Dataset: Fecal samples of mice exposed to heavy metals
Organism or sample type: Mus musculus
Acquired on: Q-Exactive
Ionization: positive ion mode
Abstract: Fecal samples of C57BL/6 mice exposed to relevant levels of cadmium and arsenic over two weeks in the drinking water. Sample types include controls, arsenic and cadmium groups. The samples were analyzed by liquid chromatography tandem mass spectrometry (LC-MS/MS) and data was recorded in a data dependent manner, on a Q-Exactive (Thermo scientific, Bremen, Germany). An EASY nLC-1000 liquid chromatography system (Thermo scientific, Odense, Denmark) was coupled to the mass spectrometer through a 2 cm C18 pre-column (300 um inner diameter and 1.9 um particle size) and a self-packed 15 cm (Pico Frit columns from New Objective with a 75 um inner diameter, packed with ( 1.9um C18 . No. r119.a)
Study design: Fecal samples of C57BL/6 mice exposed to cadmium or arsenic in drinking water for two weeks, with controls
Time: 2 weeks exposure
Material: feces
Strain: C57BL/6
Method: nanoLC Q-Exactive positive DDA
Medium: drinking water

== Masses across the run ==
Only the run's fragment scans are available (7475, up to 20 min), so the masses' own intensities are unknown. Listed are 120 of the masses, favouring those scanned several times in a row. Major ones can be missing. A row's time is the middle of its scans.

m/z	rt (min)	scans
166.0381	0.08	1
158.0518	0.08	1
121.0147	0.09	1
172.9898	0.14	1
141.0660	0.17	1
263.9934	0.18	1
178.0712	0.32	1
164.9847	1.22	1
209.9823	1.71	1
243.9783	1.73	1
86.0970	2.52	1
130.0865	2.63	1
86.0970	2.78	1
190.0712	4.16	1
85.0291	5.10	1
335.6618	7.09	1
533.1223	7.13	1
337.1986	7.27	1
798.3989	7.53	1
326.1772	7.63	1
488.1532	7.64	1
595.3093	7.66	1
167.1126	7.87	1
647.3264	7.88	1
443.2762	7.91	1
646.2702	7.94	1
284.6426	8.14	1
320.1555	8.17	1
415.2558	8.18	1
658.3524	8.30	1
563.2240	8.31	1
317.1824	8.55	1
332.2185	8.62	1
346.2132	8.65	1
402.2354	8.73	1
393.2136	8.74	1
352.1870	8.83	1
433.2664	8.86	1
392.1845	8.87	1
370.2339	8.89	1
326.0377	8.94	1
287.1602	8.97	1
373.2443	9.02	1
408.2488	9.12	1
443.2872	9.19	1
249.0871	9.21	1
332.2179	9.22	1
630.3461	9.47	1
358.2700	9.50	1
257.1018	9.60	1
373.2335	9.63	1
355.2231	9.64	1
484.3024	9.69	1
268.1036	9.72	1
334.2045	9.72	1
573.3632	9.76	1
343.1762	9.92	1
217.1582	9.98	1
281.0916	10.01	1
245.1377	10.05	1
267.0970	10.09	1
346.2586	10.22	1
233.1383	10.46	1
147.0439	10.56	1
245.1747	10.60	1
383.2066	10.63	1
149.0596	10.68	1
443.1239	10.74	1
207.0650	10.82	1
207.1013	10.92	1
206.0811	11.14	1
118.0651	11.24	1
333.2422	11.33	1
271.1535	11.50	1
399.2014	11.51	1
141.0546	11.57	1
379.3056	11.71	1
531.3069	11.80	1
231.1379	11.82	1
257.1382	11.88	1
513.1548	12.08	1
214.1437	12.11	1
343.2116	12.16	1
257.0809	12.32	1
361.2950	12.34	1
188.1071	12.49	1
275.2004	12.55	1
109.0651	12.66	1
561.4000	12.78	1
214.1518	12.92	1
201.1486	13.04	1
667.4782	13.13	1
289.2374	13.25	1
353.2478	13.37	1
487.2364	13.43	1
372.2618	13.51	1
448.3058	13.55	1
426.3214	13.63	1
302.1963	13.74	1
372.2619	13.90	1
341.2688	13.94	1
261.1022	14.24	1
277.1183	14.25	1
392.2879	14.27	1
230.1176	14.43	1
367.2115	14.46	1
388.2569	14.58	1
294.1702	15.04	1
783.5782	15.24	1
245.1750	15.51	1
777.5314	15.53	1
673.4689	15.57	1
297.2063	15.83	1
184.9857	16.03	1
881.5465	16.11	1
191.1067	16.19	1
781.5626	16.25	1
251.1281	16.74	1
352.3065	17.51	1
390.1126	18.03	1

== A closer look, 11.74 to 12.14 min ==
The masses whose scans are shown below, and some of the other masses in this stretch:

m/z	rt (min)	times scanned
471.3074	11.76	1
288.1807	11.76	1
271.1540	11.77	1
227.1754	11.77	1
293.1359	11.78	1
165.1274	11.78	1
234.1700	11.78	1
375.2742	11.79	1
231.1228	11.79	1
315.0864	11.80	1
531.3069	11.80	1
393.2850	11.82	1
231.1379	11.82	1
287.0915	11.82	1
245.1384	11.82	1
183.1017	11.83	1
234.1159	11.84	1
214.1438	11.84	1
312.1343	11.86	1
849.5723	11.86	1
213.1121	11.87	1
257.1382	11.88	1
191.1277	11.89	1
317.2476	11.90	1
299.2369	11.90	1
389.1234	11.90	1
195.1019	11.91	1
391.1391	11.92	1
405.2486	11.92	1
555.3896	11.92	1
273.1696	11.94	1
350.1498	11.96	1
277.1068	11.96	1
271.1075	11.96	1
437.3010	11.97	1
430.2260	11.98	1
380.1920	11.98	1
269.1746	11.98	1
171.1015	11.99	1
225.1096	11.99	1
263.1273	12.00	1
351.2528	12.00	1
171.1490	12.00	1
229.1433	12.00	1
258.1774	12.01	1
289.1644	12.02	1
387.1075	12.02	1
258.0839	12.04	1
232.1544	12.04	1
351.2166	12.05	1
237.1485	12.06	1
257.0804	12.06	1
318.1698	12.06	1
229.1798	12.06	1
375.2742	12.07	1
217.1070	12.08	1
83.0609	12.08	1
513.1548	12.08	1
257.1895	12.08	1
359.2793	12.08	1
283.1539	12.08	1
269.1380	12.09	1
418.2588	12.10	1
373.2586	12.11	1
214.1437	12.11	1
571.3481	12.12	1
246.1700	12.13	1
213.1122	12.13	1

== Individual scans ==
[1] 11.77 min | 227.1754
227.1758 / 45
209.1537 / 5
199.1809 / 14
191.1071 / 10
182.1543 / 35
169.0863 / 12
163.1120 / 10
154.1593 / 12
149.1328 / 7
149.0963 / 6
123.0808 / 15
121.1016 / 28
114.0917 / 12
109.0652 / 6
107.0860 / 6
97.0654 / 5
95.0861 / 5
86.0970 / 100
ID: Likely formula C12H22N2O2 ([M+H]+, ion C12H23N2O2+). (p = 0.94). Class: Carboxylic acids and derivatives.
Peak formulas, by exact mass: m/z 86.0970 C5H12N+ (loss of C7H11NO2); m/z 95.0861 C7H11+ (loss of C5H12N2O2); m/z 97.0654 C6H9O+ (loss of C6H14N2O); m/z 107.0860 C8H11+ (loss of C4H12N2O2); m/z 109.0652 C7H9O+ (loss of C5H14N2O); m/z 114.0917 C6H12NO+ (loss of C6H11NO); m/z 121.1016 C9H13+ (loss of C3H10N2O2); m/z 123.0808 C8H11O+ (loss of C4H12N2O); m/z 149.0963 C10H13O+; m/z 149.1328 C11H17+ (loss of CH6N2O2); m/z 154.1593 C10H20N+ (loss of C2H3NO2); m/z 163.1120 C11H15O+; m/z 182.1543 C11H20NO+ (loss of CH3NO); m/z 199.1809 C11H23N2O+ (loss of CO); m/z 227.1758 C12H23N2O2+ (precursor)
Ranked candidates for C12H22N2O2 [M+H]+: Cyclo(L-leucyl-leucyl), CC(C)CC1NC(=O)C(CC(C)C)NC1=O: 0.42; Cyclo-(Leu-Ile), CCC(C)C1N=C(O)C(CC(C)C)N=C1O: 0.21; cyclo(L-isoleucyl-isoleucyl), CCC(C)C1NC(=O)C(C(C)CC)NC1=O: 0.04; 3,3,6,6-tetraethylpiperazine-2,5-dione, CCC1(CC)NC(=O)C(CC)(CC)NC1=O: 0.03; something else: 0.30

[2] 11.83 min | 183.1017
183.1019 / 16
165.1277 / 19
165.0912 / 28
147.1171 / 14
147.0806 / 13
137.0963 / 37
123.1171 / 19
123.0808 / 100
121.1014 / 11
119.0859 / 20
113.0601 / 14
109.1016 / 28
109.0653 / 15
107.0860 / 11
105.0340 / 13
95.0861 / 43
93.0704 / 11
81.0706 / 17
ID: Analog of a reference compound (COc1ccc(OC)c(CCN)c1); mass difference +0.9840, +O -HN. Formula C10H14O3, [M+H]+. The formula is firmer than the structure.
Peak formulas, by exact mass: m/z 81.0706 C6H9+ (loss of C4H6O3); m/z 93.0704 C7H9+ (loss of C3H6O3); m/z 95.0861 C7H11+ (loss of C3H4O3); m/z 105.0340 C7H5O+; m/z 107.0860 C8H11+ (loss of C2H4O3); m/z 109.0653 C7H9O+ (loss of C3H6O2); m/z 109.1016 C8H13+ (loss of C2H2O3); m/z 113.0601 C6H9O2+ (loss of C4H6O); m/z 119.0859 C9H11+ (loss of CH2O2 + H2O); m/z 121.1014 C9H13+ (loss of CH2O3); m/z 123.0808 C8H11O+ (loss of C2H4O2); m/z 137.0963 C9H13O+ (loss of CH2O2); m/z 147.0806 C10H11O+ (loss of 2 H2O); m/z 165.0912 C10H13O2+ (loss of H2O); m/z 183.1019 C10H15O3+ (precursor)

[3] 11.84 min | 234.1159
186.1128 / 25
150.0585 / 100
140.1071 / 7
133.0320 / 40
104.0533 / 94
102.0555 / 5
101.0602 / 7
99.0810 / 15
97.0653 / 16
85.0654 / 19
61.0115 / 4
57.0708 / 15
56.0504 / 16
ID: Likely formula C10H19NO3S ([M+H]+, ion C10H20NO3S+). (p = 0.96). Class: Carboxylic acids and derivatives.
Peak formulas, by exact mass: m/z 56.0504 C3H6N+ (loss of C7H14O3S); m/z 57.0708 C4H9+ (loss of C6H11NO3S); m/z 61.0115 C2H5S+ (loss of C8H15NO3); m/z 85.0654 C5H9O+ (loss of C5H11NO2S); m/z 97.0653 C6H9O+ (loss of C4H11NO2S); m/z 99.0810 C6H11O+ (loss of C4H9NO2S); m/z 101.0602 C5H9O2+ (loss of C5H11NOS); m/z 102.0555 C4H8NO2+ (loss of C6H12OS); m/z 104.0533 C4H10NS+ (loss of C6H10O3); m/z 133.0320 C5H9O2S+ (loss of C5H11NO); m/z 140.1071 C8H14NO+ (loss of C2H6O2S); m/z 150.0585 C5H12NO2S+ (loss of C5H8O); m/z 186.1128 C9H16NO3+ (loss of CH4S)

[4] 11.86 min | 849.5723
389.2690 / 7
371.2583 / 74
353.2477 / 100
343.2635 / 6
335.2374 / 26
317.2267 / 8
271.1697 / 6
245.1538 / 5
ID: The ion is C48H81O12+. (p = 1.00). Class: Steroids and steroid derivatives.
Peak formulas, by exact mass: m/z 245.1538 C16H21O2+; m/z 271.1697 C18H23O2+; m/z 317.2267 C24H29+; m/z 335.2374 C24H31O+; m/z 343.2635 C23H35O2+; m/z 353.2477 C24H33O2+; m/z 371.2583 C24H35O3+; m/z 389.2690 C24H37O4+

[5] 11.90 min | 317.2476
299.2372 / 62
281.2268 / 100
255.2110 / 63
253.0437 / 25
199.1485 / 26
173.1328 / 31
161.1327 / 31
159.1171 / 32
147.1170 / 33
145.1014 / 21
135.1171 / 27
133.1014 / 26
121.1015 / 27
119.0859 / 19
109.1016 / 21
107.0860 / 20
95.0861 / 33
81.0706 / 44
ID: The ion is C21H33O2+. (p = 1.00). Class: Steroids and steroid derivatives.
Peak formulas, by exact mass: m/z 81.0706 C6H9+; m/z 95.0861 C7H11+; m/z 107.0860 C8H11+; m/z 109.1016 C8H13+; m/z 119.0859 C9H11+ (loss of C12H22O2); m/z 121.1015 C9H13+ (loss of C12H20O2); m/z 133.1014 C10H13+ (loss of C11H20O2); m/z 135.1171 C10H15+ (loss of C11H18O2); m/z 145.1014 C11H13+ (loss of C10H20O2); m/z 147.1170 C11H15+ (loss of C10H18O2); m/z 159.1171 C12H15+ (loss of C9H18O2); m/z 161.1327 C12H17+ (loss of C9H16O2); m/z 173.1328 C13H17+ (loss of C8H16O2); m/z 199.1485 C15H19+ (loss of C6H14O2); m/z 255.2110 C19H27+ (loss of C2H6O2); m/z 281.2268 C21H29+ (loss of 2 H2O); m/z 299.2372 C21H31O+ (loss of H2O)

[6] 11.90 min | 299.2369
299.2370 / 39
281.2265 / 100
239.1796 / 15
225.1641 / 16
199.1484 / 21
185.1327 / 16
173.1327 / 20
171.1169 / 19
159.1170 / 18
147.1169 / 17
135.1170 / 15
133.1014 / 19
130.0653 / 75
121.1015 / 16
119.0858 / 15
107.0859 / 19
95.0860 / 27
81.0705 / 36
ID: The ion is C21H31O+. (p = 1.00). Class: Steroids and steroid derivatives.
Peak formulas, by exact mass: m/z 81.0705 C6H9+; m/z 95.0860 C7H11+; m/z 107.0859 C8H11+ (loss of C13H20O); m/z 119.0858 C9H11+ (loss of C12H20O); m/z 121.1015 C9H13+ (loss of C12H18O); m/z 133.1014 C10H13+ (loss of C11H18O); m/z 135.1170 C10H15+ (loss of C11H16O); m/z 147.1169 C11H15+ (loss of C10H16O); m/z 159.1170 C12H15+ (loss of C9H16O); m/z 171.1169 C13H15+ (loss of C8H16O); m/z 173.1327 C13H17+ (loss of C8H14O); m/z 185.1327 C14H17+ (loss of C7H14O); m/z 199.1484 C15H19+ (loss of C6H12O); m/z 225.1641 C17H21+ (loss of C4H10O); m/z 239.1796 C18H23+ (loss of C3H8O); m/z 281.2265 C21H29+ (loss of H2O); m/z 299.2370 C21H31O+ (precursor)
Ranked candidates: 5beta-pregnan-3,20-dione, CC(=O)C1CCC2C3CCC4CC(=O)CCC4(C)C3CCC12C as [M+H-H2O]+: 0.46; CC(=O)C1CCC2C3C=CC4=CCCCC4(C)C3CCC12C as [M+H]+: 0.11; something else: 0.43

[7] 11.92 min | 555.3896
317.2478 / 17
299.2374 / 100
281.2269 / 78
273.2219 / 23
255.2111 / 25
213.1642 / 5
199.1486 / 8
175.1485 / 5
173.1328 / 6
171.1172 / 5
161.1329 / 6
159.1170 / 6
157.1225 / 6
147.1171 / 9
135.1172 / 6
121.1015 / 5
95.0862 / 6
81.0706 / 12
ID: Candidate ion formulas, none certain: C31H55O8+ 0.83. Top candidate: [M+H]+ of C31H54O8. Assuming C31H55O8+: peaks explained: 317.2478 C21H33O2+, 299.2374 C21H31O+, 281.2269 C21H29+, 273.2219 C19H29O+, 255.2111 C19H27+, 213.1642 C16H21+, 199.1486 C15H19+, 175.1485 C13H19+, 173.1328 C13H17+, 171.1172 C13H15+, 161.1329 C12H17+, 159.1170 C12H15+, 157.1225 C9H17O2+, 147.1171 C11H15+, 135.1172 C10H15+, 121.1015 C9H13+, 95.0862 C7H11+, 81.0706 C6H9+. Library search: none.

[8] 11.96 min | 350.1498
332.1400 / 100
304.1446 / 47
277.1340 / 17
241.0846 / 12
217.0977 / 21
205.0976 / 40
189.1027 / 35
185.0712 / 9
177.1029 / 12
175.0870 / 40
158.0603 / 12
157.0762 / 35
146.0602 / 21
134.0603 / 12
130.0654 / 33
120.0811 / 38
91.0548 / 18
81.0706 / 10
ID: Likely formula C20H19N3O3 ([M+H]+, ion C20H20N3O3+). (p = 0.96).
Peak formulas, by exact mass: m/z 81.0706 C6H9+; m/z 91.0548 C7H7+; m/z 120.0811 C8H10N+; m/z 130.0654 C9H8N+; m/z 134.0603 C8H8NO+; m/z 146.0602 C9H8NO+; m/z 157.0762 C10H9N2+ (loss of C10H11NO3); m/z 158.0603 C10H8NO+ (loss of C10H12N2O2); m/z 175.0870 C10H11N2O+ (loss of C10H9NO2); m/z 177.1029 C10H13N2O+ (loss of C10H7NO2); m/z 185.0712 C11H9N2O+ (loss of C9H11NO2); m/z 189.1027 C11H13N2O+ (loss of C9H7NO2); m/z 205.0976 C11H13N2O2+ (loss of C9H7NO); m/z 217.0977 C12H13N2O2+ (loss of C8H7NO); m/z 241.0846 C13H11N3O2+•; m/z 277.1340 C18H17N2O+ (loss of C2H3NO2); m/z 304.1446 C19H18N3O+ (loss of CH2O2); m/z 332.1400 C20H18N3O2+ (loss of H2O)
Ranked candidates for C20H19N3O3 [M+H]+: O=C1NC(Cc2ccccc2)C(=O)N2C1CC1(O)c3ccccc3NC21: 0.50; O=C1NC(Cc2cn(O)c3ccccc23)C(=O)NC1Cc1ccccc1: 0.06; something else: 0.44

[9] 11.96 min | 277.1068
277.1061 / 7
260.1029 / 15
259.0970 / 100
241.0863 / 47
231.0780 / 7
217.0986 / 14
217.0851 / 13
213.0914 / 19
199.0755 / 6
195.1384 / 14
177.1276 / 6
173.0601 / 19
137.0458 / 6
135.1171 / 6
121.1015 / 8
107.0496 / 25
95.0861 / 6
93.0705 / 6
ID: Likely formula C15H16O5 ([M+H]+, ion C15H17O5+). (p = 0.91).
Peak formulas, by exact mass: m/z 93.0705 C7H9+ (loss of C8H8O5); m/z 95.0861 C7H11+ (loss of C8H6O5); m/z 107.0496 C7H7O+ (loss of C8H10O4); m/z 121.1015 C9H13+ (loss of C6H4O5); m/z 137.0458 C4H9O5+ (loss of C11H8); m/z 173.0601 C11H9O2+ (loss of C4H8O3); m/z 177.1276 C12H17O+ (loss of C3O4); m/z 199.0755 C13H11O2+ (loss of C2H6O3); m/z 213.0914 C14H13O2+ (loss of CH2O2 + H2O); m/z 241.0863 C15H13O3+ (loss of 2 H2O); m/z 259.0970 C15H15O4+ (loss of H2O); m/z 277.1061 C15H17O5+ (precursor)

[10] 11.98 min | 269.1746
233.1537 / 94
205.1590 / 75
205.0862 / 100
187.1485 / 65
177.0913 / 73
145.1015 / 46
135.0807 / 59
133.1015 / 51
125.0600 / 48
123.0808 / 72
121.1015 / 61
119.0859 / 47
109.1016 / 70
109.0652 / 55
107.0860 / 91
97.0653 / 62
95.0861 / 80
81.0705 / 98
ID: The ion is C15H25O4+. (p = 1.00).
Peak formulas, by exact mass: m/z 81.0705 C6H9+ (loss of C9H16O4); m/z 95.0861 C7H11+ (loss of C8H14O4); m/z 97.0653 C6H9O+ (loss of C9H16O3); m/z 107.0860 C8H11+ (loss of C7H14O4); m/z 109.0652 C7H9O+ (loss of C8H16O3); m/z 109.1016 C8H13+ (loss of C7H12O4); m/z 119.0859 C9H11+ (loss of C6H14O4); m/z 121.1015 C9H13+ (loss of C6H12O4); m/z 123.0808 C8H11O+ (loss of C7H14O3); m/z 125.0600 C7H9O2+ (loss of C8H16O2); m/z 133.1015 C10H13+ (loss of C5H12O4); m/z 135.0807 C9H11O+ (loss of C6H14O3); m/z 145.1015 C11H13+; m/z 187.1485 C14H19+; m/z 205.1590 C14H21O+ (loss of CH2O2 + H2O); m/z 233.1537 C15H21O2+ (loss of 2 H2O)
Ranked candidates for C15H24O4 [M+H]+: CC1CCC2C(C)COC3OC4(C)CCC1C32OO4: 0.06; Deoxydihydro-artemisinin, CC1CCC2C(C)C(O)OC3OC4(C)CCC1C32O4: 0.06; something else: 0.88

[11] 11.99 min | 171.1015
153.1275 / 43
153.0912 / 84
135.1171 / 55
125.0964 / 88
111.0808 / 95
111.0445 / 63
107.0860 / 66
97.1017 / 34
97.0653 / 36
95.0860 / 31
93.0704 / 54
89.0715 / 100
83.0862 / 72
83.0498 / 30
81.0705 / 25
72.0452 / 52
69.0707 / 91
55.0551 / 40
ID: The ion is C9H15O3+. (p = 1.00).
Peak formulas, by exact mass: m/z 55.0551 C4H7+ (loss of C5H8O3); m/z 69.0707 C5H9+ (loss of C4H6O3); m/z 81.0705 C6H9+ (loss of C3H6O3); m/z 83.0498 C5H7O+ (loss of C4H8O2); m/z 83.0862 C6H11+ (loss of C3H4O3); m/z 93.0704 C7H9+ (loss of C2H6O3); m/z 95.0860 C7H11+ (loss of C2H4O3); m/z 97.0653 C6H9O+ (loss of C3H6O2); m/z 97.1017 C7H13+ (loss of C2H2O3); m/z 107.0860 C8H11+ (loss of CH2O2 + H2O); m/z 111.0445 C6H7O2+ (loss of C3H8O); m/z 111.0808 C7H11O+ (loss of C2H4O2); m/z 125.0964 C8H13O+ (loss of CH2O2); m/z 153.0912 C9H13O2+ (loss of H2O)

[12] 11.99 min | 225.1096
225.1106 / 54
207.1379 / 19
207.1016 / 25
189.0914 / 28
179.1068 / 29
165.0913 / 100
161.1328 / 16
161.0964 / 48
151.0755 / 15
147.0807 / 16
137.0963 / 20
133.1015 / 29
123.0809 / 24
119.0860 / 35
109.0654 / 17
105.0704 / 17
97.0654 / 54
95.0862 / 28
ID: Likely formula C10H18O4 ([M+Na]+, ion C10H18NaO4+). (p = 0.70).
Peak formulas, by exact mass: m/z 95.0862 C7H11+ (loss of C3H7NaO4); m/z 97.0654 C6H9O+ (loss of C4H9NaO3); m/z 105.0704 C8H9+; m/z 109.0654 C7H9O+; m/z 119.0860 C9H11+; m/z 123.0809 C8H11O+; m/z 133.1015 C10H13+; m/z 137.0963 C9H13O+; m/z 147.0807 C10H11O+; m/z 151.0755 C9H11O2+; m/z 165.0913 C10H13O2+; m/z 225.1106 C10H18NaO4+ (precursor)

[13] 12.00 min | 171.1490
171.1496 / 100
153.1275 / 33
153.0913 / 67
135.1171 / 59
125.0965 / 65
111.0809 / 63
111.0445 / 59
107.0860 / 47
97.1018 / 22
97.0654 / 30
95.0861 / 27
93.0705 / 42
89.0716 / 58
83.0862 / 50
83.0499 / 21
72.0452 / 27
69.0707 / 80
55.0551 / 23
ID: Likely formula C9H18N2O ([M+H]+, ion C9H19N2O+). This scan alone may not settle the call. (p = 0.92).
Peak formulas, by exact mass: m/z 55.0551 C4H7+ (loss of C5H12N2O); m/z 69.0707 C5H9+ (loss of C4H10N2O); m/z 72.0452 C3H6NO+ (loss of C6H13N); m/z 83.0499 C5H7O+ (loss of C4H12N2); m/z 83.0862 C6H11+ (loss of C3H8N2O); m/z 89.0716 C3H9N2O+ (loss of C6H10); m/z 93.0705 C7H9+; m/z 95.0861 C7H11+ (loss of C2H8N2O); m/z 97.0654 C6H9O+ (loss of C3H10N2); m/z 97.1018 C7H13+ (loss of C2H6N2O); m/z 107.0860 C8H11+; m/z 111.0809 C7H11O+ (loss of C2H8N2); m/z 125.0965 C8H13O+ (loss of CH6N2); m/z 171.1496 C9H19N2O+ (precursor)
Ranked candidates for C9H18N2O [M+H]+: 3-Cyclohexyl-1,1-dimethylurea, CN(C)C(=O)NC1CCCCC1: 0.20; something else: 0.80

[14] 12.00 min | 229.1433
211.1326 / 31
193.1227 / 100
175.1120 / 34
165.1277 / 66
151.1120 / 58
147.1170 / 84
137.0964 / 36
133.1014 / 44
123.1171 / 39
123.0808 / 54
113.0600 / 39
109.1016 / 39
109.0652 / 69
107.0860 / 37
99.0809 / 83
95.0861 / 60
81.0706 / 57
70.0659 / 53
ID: Mass differences fit H2O to 211.1326, 2 H2O to 193.1227, 3 H2O to 175.1120, CH2O2 + H2O to 165.1277. By mass alone: 123.1171 C9H15+, 113.0600 C6H9O2+, 109.1016 C8H13+, 109.0652 C7H9O+, 107.0860 C8H11+, 99.0809 C6H11O+, 95.0861 C7H11+, 81.0706 C6H9+, 70.0659 C4H8N+. No confident formula. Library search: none.

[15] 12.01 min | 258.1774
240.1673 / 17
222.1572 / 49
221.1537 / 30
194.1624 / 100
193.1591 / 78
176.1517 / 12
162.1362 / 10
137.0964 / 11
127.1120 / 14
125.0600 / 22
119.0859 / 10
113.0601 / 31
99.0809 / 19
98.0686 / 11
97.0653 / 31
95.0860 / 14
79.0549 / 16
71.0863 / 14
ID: Mass differences fit H2O to 240.1673, 2 H2O to 222.1572, CH2O2 + H2O to 194.1624. No confident formula. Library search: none.

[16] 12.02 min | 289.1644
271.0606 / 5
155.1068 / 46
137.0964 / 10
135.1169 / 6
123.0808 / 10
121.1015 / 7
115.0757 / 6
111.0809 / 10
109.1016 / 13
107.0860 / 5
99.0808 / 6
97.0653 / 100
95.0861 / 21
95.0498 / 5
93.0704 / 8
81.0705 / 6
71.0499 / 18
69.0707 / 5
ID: Best ion formula, uncertain: C14H25O6+. (p = 0.86).
Peak formulas, by exact mass: m/z 69.0707 C5H9+; m/z 71.0499 C4H7O+; m/z 81.0705 C6H9+; m/z 93.0704 C7H9+ (loss of C7H16O6); m/z 95.0498 C6H7O+ (loss of C8H18O5); m/z 95.0861 C7H11+ (loss of C7H14O6); m/z 97.0653 C6H9O+ (loss of C8H16O5); m/z 99.0808 C6H11O+ (loss of C8H14O5); m/z 107.0860 C8H11+ (loss of C6H14O6); m/z 109.1016 C8H13+ (loss of C6H12O6); m/z 111.0809 C7H11O+ (loss of C7H14O5); m/z 115.0757 C6H11O2+ (loss of C8H14O4); m/z 121.1015 C9H13+ (loss of C5H12O6); m/z 123.0808 C8H11O+ (loss of C6H14O5); m/z 135.1169 C10H15+ (loss of C4H10O6); m/z 137.0964 C9H13O+ (loss of C5H12O5); m/z 155.1068 C9H15O2+ (loss of C5H10O4)

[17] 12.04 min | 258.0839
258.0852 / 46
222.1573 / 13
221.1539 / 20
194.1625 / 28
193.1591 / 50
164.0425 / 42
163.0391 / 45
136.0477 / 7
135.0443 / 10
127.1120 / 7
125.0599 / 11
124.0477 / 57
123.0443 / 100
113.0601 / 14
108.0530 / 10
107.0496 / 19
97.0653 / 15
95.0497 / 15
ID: By mass alone: 113.0601 C6H9O2+, 107.0496 C7H7O+, 97.0653 C6H9O+, 95.0497 C6H7O+. No confident formula. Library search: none.

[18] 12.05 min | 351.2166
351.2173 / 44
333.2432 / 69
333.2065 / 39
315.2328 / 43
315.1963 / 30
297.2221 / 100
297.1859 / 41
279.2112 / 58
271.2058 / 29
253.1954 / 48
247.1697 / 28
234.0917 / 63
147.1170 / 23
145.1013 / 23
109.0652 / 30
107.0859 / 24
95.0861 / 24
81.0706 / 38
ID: The ion is C20H31O5+. (p = 0.98).
Peak formulas, by exact mass: m/z 81.0706 C6H9+; m/z 95.0861 C7H11+; m/z 107.0859 C8H11+; m/z 109.0652 C7H9O+; m/z 145.1013 C11H13+; m/z 147.1170 C11H15+; m/z 247.1697 C16H23O2+ (loss of C4H8O3); m/z 253.1954 C19H25+; m/z 271.2058 C19H27O+ (loss of CH4O4); m/z 297.1859 C20H25O2+ (loss of 3 H2O); m/z 315.1963 C20H27O3+ (loss of 2 H2O); m/z 333.2065 C20H29O4+ (loss of H2O); m/z 351.2173 C20H31O5+ (precursor)

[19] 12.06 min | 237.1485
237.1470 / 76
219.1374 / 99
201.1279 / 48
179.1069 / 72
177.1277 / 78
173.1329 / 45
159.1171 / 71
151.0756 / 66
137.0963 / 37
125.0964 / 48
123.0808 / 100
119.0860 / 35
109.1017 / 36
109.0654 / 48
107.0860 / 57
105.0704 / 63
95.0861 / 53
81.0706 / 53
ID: Mass differences fit 2 H2O to 201.1279, C2H4O2 to 177.1277, CH2O2 + H2O to 173.1329. By mass alone: 173.1329 C13H17+, 159.1171 C12H15+, 123.0808 C8H11O+, 119.0860 C9H11+, 109.1017 C8H13+, 109.0654 C7H9O+, 107.0860 C8H11+, 105.0704 C8H9+, 95.0861 C7H11+, 81.0706 C6H9+. No confident formula. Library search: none.

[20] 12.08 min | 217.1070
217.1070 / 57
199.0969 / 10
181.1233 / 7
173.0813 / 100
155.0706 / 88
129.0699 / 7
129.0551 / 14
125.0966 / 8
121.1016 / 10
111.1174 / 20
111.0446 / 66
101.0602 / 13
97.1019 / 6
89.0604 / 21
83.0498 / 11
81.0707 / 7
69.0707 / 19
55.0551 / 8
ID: Likely formula C10H16O5 ([M+H]+, ion C10H17O5+). (p = 0.71).
Peak formulas, by exact mass: m/z 55.0551 C4H7+ (loss of C6H10O5); m/z 69.0707 C5H9+ (loss of C5H8O5); m/z 81.0707 C6H9+ (loss of C4H8O5); m/z 83.0498 C5H7O+ (loss of C5H10O4); m/z 89.0604 C4H9O2+ (loss of C6H8O3); m/z 97.1019 C7H13+ (loss of C3H4O5); m/z 101.0602 C5H9O2+ (loss of C5H8O3); m/z 111.0446 C6H7O2+ (loss of C4H10O3); m/z 111.1174 C8H15+ (loss of C2H2O5); m/z 121.1016 C9H13+ (loss of CH4O5); m/z 125.0966 C8H13O+ (loss of C2H4O4); m/z 129.0551 C6H9O3+ (loss of C4H8O2); m/z 155.0706 C8H11O3+ (loss of C2H6O2); m/z 173.0813 C8H13O4+ (loss of C2H4O); m/z 199.0969 C10H15O4+ (loss of H2O); m/z 217.1070 C10H17O5+ (precursor)

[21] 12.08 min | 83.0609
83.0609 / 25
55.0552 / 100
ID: Likely formula C4H6N2 ([M+H]+, ion C4H7N2+).

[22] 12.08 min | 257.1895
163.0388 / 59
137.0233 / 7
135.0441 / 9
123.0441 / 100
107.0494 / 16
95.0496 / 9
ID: Best ion formula, uncertain: C18H25O+. May be an in-source fragment. Much of the strong signal is not assigned to this ion.

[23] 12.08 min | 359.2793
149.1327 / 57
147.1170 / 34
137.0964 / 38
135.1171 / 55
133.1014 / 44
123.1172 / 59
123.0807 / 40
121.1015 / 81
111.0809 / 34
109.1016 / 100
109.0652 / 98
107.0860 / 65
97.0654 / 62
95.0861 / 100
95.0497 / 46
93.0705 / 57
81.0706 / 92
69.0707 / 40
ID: By mass alone: 149.1327 C11H17+, 147.1170 C11H15+, 135.1171 C10H15+, 133.1014 C10H13+, 123.1172 C9H15+, 121.1015 C9H13+, 111.0809 C7H11O+, 109.1016 C8H13+, 109.0652 C7H9O+, 107.0860 C8H11+, 97.0654 C6H9O+, 95.0861 C7H11+, 95.0497 C6H7O+, 93.0705 C7H9+, 81.0706 C6H9+, 69.0707 C5H9+. No confident formula. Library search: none.

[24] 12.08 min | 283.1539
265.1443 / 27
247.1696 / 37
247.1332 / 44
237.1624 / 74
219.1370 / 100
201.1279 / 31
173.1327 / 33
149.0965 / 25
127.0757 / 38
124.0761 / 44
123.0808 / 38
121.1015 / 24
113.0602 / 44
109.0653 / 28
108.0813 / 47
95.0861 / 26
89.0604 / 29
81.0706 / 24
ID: The ion is C15H23O5+. (p = 0.99).
Peak formulas, by exact mass: m/z 81.0706 C6H9+; m/z 89.0604 C4H9O2+ (loss of C11H14O3); m/z 95.0861 C7H11+ (loss of C8H12O5); m/z 109.0653 C7H9O+ (loss of C8H14O4); m/z 113.0602 C6H9O2+ (loss of C9H14O3); m/z 121.1015 C9H13+ (loss of C6H10O5); m/z 123.0808 C8H11O+ (loss of C7H12O4); m/z 127.0757 C7H11O2+ (loss of C8H12O3); m/z 149.0965 C10H13O+ (loss of C5H10O4); m/z 173.1327 C13H17+ (loss of C2H6O5); m/z 201.1279 C14H17O+; m/z 247.1332 C15H19O3+ (loss of 2 H2O); m/z 265.1443 C15H21O4+ (loss of H2O)
Ranked candidates for C15H22O5 [M+H]+: artemisinin, CC1CCC2C(C)C(=O)OC3OC4(C)CCC1C32OO4: 0.26; CC1CCC2C(C)C(=O)OC3OC4(C)OC32C1CC4O: 0.05; something else: 0.69

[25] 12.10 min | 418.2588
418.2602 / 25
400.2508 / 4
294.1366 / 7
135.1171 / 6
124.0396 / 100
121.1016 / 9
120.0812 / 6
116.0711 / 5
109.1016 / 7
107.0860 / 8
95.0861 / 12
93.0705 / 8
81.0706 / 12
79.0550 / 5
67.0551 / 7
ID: Formula only (level 4): C24H35NO5, [M+H]+.
Peak formulas, by exact mass: m/z 67.0551 C5H7+; m/z 79.0550 C6H7+; m/z 81.0706 C6H9+; m/z 93.0705 C7H9+; m/z 95.0861 C7H11+; m/z 107.0860 C8H11+; m/z 109.1016 C8H13+; m/z 116.0711 C5H10NO2+; m/z 120.0812 C8H10N+; m/z 121.1016 C9H13+; m/z 124.0396 C6H6NO2+; m/z 135.1171 C10H15+; m/z 400.2508 C24H34NO4+ (loss of H2O); m/z 418.2602 C24H36NO5+ (precursor)

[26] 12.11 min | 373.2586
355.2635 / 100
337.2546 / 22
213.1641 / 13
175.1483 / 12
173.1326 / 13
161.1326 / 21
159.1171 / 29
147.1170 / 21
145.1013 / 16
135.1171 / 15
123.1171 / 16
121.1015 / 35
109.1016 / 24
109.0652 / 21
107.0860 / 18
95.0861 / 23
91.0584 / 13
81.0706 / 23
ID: Likely formula C20H36O6 ([M+H]+, ion C20H37O6+). This scan alone may not settle the call. (p = 0.75).
Peak formulas, by exact mass: m/z 81.0706 C6H9+; m/z 95.0861 C7H11+; m/z 107.0860 C8H11+; m/z 109.0652 C7H9O+; m/z 109.1016 C8H13+; m/z 121.1015 C9H13+; m/z 123.1171 C9H15+; m/z 135.1171 C10H15+; m/z 145.1013 C11H13+; m/z 147.1170 C11H15+; m/z 159.1171 C12H15+; m/z 161.1326 C12H17+; m/z 173.1326 C13H17+; m/z 175.1483 C13H19+

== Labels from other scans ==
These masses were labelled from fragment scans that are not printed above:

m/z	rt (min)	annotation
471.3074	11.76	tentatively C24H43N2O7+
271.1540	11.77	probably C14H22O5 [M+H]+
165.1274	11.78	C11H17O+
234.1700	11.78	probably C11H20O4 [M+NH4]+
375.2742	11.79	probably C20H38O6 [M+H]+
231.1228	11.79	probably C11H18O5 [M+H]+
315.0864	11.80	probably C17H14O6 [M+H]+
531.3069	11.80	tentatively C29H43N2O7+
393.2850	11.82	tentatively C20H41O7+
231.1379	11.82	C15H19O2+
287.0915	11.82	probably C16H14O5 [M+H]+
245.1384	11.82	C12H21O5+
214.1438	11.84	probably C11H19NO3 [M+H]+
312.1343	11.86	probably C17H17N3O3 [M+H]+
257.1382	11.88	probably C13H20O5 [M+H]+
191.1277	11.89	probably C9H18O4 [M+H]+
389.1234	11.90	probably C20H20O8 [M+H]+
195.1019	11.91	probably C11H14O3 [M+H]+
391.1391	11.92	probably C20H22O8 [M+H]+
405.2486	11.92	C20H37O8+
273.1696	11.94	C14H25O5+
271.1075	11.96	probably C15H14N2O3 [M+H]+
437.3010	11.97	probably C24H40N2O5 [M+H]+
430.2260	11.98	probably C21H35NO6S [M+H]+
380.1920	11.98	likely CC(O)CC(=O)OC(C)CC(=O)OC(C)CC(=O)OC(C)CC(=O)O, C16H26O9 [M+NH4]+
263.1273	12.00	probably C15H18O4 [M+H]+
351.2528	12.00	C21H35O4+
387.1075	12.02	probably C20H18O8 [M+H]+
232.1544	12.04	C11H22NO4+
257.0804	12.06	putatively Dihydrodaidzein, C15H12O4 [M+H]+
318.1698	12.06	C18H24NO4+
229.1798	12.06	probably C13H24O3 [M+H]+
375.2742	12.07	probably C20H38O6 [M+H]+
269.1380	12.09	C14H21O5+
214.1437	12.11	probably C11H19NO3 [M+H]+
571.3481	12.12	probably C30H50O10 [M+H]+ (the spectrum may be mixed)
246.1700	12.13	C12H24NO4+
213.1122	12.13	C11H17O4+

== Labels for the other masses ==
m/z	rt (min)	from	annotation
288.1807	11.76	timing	probably [M+NH4]+ of the molecule that gives 271.1540 (C14H22O5)
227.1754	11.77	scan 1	probably C12H22N2O2 [M+H]+
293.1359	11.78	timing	probably [M+Na]+ of the molecule that gives 271.1540 (C14H22O5)
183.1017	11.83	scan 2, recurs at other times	probably C10H14O3 [M+H]+ (perhaps background, or a peak's tail)
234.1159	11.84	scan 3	probably C10H19NO3S [M+H]+
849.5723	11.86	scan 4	C48H81O12+
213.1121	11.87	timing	probably [M+H-H2O]+ of the molecule that gives 231.1228 (C11H18O5)
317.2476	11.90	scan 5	C21H33O2+
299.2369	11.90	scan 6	C21H31O+
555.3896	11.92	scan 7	unknown
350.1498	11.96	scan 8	probably C20H19N3O3 [M+H]+
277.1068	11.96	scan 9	probably C15H16O5 [M+H]+
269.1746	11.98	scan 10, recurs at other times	C15H25O4+ (perhaps background, or a peak's tail)
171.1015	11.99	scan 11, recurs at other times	C9H15O3+ (perhaps background, or a peak's tail)
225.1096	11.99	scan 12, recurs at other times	probably C10H18O4 [M+Na]+ (perhaps background, or a peak's tail)
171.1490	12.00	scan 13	probably C9H18N2O [M+H]+
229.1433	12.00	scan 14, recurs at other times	unknown (perhaps background, or a peak's tail)
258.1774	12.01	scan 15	unknown
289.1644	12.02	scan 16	tentatively C14H25O6+
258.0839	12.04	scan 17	unknown
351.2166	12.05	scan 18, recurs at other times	C20H31O5+ (perhaps background, or a peak's tail)
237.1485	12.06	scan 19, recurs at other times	unknown (perhaps background, or a peak's tail)
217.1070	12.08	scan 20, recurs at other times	probably C10H16O5 [M+H]+ (perhaps background, or a peak's tail)
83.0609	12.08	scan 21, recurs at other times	probably C4H6N2 [M+H]+ (perhaps background, or a peak's tail)
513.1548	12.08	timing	probably [2M+H]+ of the molecule that gives 257.0804 (putatively Dihydrodaidzein)
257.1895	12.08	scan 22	tentatively C18H25O+ (the spectrum may be mixed)
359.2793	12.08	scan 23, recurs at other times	unknown (perhaps background, or a peak's tail)
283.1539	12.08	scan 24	C15H23O5+
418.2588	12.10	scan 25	probably C24H35NO5 [M+H]+
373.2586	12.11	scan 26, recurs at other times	probably C20H36O6 [M+H]+ (perhaps background, or a peak's tail)

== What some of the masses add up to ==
- At 11.77 min, 3 masses probably come from one molecule, C14H22O5: 271.1540 [M+H]+, 293.1359 [M+Na]+ and 288.1807 [M+NH4]+.
- At 11.79 min, 2 masses probably come from one molecule, C11H18O5: 231.1228 [M+H]+ and 213.1121 [M+H-H2O]+.
- At 12.06 min, 2 masses probably come from one molecule, putatively Dihydrodaidzein (C15H12O4): 257.0804 [M+H]+ and 513.1548 [2M+H]+.